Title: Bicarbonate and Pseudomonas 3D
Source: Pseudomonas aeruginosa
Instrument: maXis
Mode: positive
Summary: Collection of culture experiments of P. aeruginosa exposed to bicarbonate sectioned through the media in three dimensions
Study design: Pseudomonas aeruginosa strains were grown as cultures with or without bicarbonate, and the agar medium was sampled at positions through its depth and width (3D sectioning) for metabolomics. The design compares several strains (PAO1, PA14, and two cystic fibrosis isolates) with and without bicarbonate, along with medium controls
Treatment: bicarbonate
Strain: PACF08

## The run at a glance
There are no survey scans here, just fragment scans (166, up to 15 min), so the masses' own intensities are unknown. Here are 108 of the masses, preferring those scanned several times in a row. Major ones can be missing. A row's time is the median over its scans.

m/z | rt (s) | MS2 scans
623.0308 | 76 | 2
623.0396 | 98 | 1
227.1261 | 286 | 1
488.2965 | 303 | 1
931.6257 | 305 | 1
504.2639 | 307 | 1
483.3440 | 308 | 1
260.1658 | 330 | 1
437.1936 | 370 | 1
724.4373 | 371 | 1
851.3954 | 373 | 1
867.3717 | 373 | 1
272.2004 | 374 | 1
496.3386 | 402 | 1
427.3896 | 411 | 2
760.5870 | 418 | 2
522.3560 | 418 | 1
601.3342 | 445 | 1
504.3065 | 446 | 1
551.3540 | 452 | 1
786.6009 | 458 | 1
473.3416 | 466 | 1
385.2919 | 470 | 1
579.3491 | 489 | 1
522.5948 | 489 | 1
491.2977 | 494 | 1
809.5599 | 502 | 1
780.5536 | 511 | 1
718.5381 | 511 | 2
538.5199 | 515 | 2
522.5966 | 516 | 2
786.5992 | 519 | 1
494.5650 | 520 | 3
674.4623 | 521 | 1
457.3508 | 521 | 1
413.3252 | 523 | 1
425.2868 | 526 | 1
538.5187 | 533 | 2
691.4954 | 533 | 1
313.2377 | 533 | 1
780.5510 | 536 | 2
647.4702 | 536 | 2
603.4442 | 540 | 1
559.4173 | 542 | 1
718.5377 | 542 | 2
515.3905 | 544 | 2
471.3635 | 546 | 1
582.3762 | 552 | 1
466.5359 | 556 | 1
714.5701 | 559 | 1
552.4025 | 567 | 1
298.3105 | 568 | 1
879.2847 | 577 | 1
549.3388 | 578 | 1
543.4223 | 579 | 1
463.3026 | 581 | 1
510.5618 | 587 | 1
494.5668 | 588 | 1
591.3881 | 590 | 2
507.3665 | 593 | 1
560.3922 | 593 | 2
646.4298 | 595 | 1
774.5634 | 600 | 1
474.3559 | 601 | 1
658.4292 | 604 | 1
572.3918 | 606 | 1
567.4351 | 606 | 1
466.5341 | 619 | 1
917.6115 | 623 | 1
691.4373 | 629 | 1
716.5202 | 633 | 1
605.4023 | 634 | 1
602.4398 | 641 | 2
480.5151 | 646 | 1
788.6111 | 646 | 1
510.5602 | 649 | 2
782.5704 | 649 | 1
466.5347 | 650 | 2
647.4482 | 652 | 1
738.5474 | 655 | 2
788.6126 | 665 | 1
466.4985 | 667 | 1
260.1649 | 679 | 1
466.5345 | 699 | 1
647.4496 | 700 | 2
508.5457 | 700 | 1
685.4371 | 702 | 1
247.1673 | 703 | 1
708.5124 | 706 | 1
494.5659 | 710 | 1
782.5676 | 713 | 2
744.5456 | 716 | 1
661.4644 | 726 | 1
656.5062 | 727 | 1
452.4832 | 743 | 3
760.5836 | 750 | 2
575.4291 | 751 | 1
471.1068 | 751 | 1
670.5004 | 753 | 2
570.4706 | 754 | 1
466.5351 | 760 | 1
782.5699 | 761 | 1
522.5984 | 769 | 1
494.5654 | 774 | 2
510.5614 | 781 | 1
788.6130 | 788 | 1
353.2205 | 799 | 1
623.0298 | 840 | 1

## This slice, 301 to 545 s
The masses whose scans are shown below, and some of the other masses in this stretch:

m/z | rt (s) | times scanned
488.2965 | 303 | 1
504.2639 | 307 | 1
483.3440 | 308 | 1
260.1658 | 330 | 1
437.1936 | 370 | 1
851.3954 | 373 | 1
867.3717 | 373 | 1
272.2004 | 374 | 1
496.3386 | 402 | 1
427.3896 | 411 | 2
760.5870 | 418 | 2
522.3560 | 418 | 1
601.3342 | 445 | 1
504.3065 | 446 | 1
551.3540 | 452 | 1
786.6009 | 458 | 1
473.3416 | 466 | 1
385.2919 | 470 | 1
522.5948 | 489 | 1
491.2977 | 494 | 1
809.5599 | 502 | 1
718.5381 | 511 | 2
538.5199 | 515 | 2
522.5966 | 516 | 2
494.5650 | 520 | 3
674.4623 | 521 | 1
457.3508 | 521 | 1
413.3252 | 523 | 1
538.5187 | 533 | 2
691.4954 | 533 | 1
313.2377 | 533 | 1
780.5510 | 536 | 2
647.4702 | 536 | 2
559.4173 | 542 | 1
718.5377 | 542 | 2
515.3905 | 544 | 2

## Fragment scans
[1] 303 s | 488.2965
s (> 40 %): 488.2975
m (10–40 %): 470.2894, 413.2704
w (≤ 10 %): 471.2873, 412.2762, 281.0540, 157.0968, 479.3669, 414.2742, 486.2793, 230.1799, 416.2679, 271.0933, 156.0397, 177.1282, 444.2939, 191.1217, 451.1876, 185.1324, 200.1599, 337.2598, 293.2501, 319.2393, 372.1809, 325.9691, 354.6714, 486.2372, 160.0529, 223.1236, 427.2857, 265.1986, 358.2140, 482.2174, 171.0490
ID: Tentatively glycocholic acid, CC(CCC(=O)NCC(=O)O)C1CCC2C3C(O)CC4CC(O)CCC4(C)C3CC(O)C12C or a related isomer (C26H43NO6, [M+Na]+).

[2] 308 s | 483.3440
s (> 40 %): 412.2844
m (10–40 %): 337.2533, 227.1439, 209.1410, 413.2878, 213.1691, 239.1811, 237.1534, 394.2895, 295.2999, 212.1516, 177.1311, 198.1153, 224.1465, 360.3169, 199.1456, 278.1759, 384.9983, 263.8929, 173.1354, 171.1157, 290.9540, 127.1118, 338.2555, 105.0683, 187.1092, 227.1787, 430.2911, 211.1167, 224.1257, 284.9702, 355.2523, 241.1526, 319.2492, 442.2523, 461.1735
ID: Tentatively glycocholic acid, CC(CCC(=O)NCC(=O)O)C1CCC2C3C(O)CC4CC(O)CCC4(C)C3CC(O)C12C or a related isomer (C26H43NO6, [M+NH4]+).

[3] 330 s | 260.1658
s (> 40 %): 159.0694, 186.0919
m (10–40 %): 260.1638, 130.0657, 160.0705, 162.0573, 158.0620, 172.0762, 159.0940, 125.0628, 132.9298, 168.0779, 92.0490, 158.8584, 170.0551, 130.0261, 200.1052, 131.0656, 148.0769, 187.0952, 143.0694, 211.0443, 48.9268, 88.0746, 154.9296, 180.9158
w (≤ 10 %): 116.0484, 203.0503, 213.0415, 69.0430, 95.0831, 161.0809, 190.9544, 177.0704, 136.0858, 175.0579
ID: Best ion formula, uncertain: C16H22NO2+.

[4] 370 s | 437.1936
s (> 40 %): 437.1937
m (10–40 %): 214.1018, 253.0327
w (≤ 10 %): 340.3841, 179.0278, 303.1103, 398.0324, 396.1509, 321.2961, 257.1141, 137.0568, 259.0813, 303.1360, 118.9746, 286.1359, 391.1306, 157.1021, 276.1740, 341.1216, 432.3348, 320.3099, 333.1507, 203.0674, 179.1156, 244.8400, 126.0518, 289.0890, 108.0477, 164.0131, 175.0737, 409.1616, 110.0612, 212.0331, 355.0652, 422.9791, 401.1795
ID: Best ion formula, uncertain: C24H30NaO6+. A better scan would help confirm this.

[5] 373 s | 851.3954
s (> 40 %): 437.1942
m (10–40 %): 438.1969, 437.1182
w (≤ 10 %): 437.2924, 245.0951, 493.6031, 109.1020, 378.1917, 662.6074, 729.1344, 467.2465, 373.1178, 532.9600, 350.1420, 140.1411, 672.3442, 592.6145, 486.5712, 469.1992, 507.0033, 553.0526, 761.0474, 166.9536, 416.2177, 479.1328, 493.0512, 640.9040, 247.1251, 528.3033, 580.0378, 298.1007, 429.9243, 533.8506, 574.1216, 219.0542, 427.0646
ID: Best ion formula, uncertain: C48H60NaO12+. A better scan would help confirm this. Confidence 0.77.
Peaks: m/z 109.1020 C8H13+ | m/z 373.1178 C25H18NaO2+ | m/z 437.2924 C25H41O6+ | m/z 493.0512 C26H14NaO9+

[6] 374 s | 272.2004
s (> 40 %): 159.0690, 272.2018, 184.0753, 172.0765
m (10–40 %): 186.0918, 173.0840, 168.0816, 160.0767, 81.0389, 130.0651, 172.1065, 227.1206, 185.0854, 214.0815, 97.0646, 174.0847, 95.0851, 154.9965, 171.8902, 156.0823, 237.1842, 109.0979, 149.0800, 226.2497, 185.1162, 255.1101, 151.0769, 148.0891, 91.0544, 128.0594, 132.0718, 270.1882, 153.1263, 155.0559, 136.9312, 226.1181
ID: Low-mass fragments fit 130.0651 C9H8N+, 95.0851 C7H11+, 91.0544 C7H7+. Commonly read as 130.0651 (indole methylene), though other structures fit. No formula scored well. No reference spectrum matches.

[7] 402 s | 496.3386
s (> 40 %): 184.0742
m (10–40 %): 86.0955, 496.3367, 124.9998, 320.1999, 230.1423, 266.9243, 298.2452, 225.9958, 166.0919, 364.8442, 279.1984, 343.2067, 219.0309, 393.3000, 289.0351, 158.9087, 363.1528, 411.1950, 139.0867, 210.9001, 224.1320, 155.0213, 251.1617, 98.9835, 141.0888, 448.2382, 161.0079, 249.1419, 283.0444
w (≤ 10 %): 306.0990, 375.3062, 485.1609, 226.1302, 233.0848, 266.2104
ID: Best ion formula, uncertain: C24H51NO7P+.

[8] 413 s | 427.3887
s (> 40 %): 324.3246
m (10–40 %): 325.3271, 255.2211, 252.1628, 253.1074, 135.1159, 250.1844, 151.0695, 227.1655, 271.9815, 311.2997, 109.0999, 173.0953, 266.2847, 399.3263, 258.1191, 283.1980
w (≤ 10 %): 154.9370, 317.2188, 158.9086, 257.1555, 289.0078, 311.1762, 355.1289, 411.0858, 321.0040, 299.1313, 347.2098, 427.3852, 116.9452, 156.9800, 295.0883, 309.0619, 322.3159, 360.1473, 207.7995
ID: Best ion formula, uncertain: C25H51N2O3+. Confidence 0.65.
Peaks: m/z 109.0999 C8H13+ | m/z 135.1159 C10H15+ | m/z 173.0953 C12H13O+ | m/z 227.1655 C13H23O3+ | m/z 266.2847 C18H36N+ | m/z 324.3246 C21H42NO+ | m/z 427.3852 C25H51N2O3+ precursor
Chance of each structure for C25H50N2O3 [M+H]+: 0.38 carboxymethyl-dimethyl-[3-(octadecanoylamino)propyl]azanium, CCCCCCCCCCCCCCCCCC(=O)NCCC[N+](C)(C)CC(=O)[O-] | 0.07 CC(C)CCCCCCCCCCCCCCC(=O)NCCC[N+](C)(C)CC(=O)[O-] | 0.55 none of these

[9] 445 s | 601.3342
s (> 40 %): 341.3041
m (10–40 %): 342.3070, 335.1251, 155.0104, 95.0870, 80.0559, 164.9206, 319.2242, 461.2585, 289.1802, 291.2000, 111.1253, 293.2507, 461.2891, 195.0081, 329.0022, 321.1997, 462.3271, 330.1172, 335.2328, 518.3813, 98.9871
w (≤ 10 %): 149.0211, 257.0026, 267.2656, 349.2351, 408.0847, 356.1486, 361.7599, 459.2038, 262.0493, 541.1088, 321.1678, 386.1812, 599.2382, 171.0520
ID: Tentatively the lipid LPI 18:0 (C27H53O12P, [M+H]+).

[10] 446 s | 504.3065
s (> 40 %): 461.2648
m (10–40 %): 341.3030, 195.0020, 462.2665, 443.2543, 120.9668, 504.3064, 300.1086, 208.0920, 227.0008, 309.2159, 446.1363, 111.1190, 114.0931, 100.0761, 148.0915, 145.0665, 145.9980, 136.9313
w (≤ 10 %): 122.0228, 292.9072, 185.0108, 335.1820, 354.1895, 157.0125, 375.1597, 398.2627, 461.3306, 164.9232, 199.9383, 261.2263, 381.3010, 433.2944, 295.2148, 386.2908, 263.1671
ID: Likely the lipid LPE 18:0 (C23H48NO7P, [M+Na]+). Confidence 0.82.
Peaks: m/z 100.0761 C5H10NO+ | m/z 122.0228 C6H4NO2+ | m/z 145.9980 C2H6NNaO3P+ | m/z 195.0020 C3H9NaO6P+ | m/z 341.3030 C21H41O3+ | m/z 443.2543 C21H41NaO6P+ loss of C2H7NO | m/z 461.2648 C21H43NaO7P+ loss of C2H5N | m/z 504.3064 C23H48NNaO7P+ precursor

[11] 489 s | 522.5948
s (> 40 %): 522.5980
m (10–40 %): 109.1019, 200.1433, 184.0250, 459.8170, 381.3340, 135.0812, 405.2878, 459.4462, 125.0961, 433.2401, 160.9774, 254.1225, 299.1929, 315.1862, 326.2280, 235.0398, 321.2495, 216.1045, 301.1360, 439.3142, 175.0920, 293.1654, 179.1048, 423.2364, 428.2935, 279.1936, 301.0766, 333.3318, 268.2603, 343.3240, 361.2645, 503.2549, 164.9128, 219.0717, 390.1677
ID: Best ion formula, uncertain: C36H76N+. A better scan would help confirm this. Some main peaks are unassigned, so the spectrum may be mixed.

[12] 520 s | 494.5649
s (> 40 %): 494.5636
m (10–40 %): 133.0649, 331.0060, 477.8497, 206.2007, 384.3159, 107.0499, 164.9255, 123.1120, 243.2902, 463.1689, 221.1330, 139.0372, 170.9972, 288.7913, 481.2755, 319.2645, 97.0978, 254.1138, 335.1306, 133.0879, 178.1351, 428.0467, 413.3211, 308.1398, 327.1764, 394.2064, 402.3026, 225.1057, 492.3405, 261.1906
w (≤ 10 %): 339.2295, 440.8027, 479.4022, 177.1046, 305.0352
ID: Best ion formula, uncertain: C34H72N+. Some main peaks are unassigned, so the spectrum may be mixed.

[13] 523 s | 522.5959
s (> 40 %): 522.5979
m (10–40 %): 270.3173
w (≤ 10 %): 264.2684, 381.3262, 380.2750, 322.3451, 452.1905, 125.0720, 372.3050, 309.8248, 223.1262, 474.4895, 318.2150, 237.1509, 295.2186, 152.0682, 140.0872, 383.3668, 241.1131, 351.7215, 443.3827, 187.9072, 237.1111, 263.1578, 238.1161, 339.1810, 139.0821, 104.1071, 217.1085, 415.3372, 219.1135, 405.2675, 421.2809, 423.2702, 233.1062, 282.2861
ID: Best ion formula, uncertain: C36H76N+.

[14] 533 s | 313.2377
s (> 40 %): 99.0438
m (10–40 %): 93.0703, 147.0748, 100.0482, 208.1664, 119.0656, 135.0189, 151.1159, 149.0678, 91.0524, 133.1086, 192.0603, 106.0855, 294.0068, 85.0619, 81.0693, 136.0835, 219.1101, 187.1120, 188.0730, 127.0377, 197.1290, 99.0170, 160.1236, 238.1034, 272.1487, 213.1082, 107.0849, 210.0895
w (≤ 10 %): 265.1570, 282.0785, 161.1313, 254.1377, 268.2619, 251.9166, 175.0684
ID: Best ion formula, uncertain: C18H33O4+. Some main peaks are unassigned, so the spectrum may be mixed.

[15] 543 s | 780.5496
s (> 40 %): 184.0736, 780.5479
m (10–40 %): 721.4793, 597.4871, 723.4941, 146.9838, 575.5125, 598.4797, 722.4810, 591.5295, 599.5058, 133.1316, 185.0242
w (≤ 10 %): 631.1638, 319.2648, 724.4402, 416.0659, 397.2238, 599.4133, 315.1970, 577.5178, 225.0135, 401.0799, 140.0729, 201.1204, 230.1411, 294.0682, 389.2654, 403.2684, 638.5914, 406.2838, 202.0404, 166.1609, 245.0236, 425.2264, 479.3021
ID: Likely the lipid PC 36:5 (C44H78NO8P, [M+H]+). A better scan would help confirm this. Confidence 0.72.
Peaks: m/z 146.9838 C4H4O4P+ | m/z 184.0736 C5H15NO4P+ | m/z 319.2648 C21H35O2+ | m/z 389.2654 C24H37O4+ | m/z 575.5125 C34H72O4P+ | m/z 577.5178 C37H69O4+ | m/z 721.4793 C41H70O8P+ loss of C3H9N | m/z 723.4941 C41H72O8P+ loss of C3H7N | m/z 780.5479 C44H79NO8P+ precursor

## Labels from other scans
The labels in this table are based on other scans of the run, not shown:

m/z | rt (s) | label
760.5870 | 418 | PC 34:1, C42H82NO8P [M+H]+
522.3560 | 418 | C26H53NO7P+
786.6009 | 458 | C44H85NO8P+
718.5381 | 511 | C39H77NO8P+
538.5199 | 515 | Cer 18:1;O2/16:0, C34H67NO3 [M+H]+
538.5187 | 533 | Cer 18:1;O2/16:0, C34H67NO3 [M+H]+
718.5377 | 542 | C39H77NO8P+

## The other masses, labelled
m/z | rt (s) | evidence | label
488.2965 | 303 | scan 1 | tentatively glycocholic acid or an isomer, C26H43NO6 [M+Na]+
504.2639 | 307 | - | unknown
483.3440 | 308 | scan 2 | tentatively glycocholic acid or an isomer, C26H43NO6 [M+NH4]+
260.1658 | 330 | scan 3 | tentatively C16H22NO2+
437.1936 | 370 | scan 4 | tentatively C24H30NaO6+
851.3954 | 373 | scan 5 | tentatively C48H60NaO12+
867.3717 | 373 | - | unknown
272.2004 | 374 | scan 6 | unknown
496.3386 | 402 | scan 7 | tentatively C24H51NO7P+
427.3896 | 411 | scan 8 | tentatively C25H51N2O3+
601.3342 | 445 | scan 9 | tentatively LPI 18:0, C27H53O12P [M+H]+
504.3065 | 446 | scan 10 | likely LPE 18:0, C23H48NO7P [M+Na]+
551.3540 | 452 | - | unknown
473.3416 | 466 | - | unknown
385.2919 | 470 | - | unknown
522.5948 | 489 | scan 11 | tentatively C36H76N+ (the spectrum may be mixed)
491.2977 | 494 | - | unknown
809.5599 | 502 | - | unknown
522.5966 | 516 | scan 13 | tentatively C36H76N+
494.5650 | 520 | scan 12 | tentatively C34H72N+ (the spectrum may be mixed)
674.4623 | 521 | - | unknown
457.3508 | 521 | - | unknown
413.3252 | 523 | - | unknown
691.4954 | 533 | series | likely a PEG-type polymer or detergent, in a series 44.026 Da apart in neutral mass
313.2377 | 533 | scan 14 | tentatively C18H33O4+ (the spectrum may be mixed)
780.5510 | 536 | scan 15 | likely PC 36:5, C44H78NO8P [M+H]+
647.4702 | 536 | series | likely a PEG-type polymer or detergent, in a series 44.026 Da apart in neutral mass
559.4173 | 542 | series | likely a PEG-type polymer or detergent, in a series 44.026 Da apart in neutral mass
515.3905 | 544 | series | likely a PEG-type polymer or detergent, in a series 44.026 Da apart in neutral mass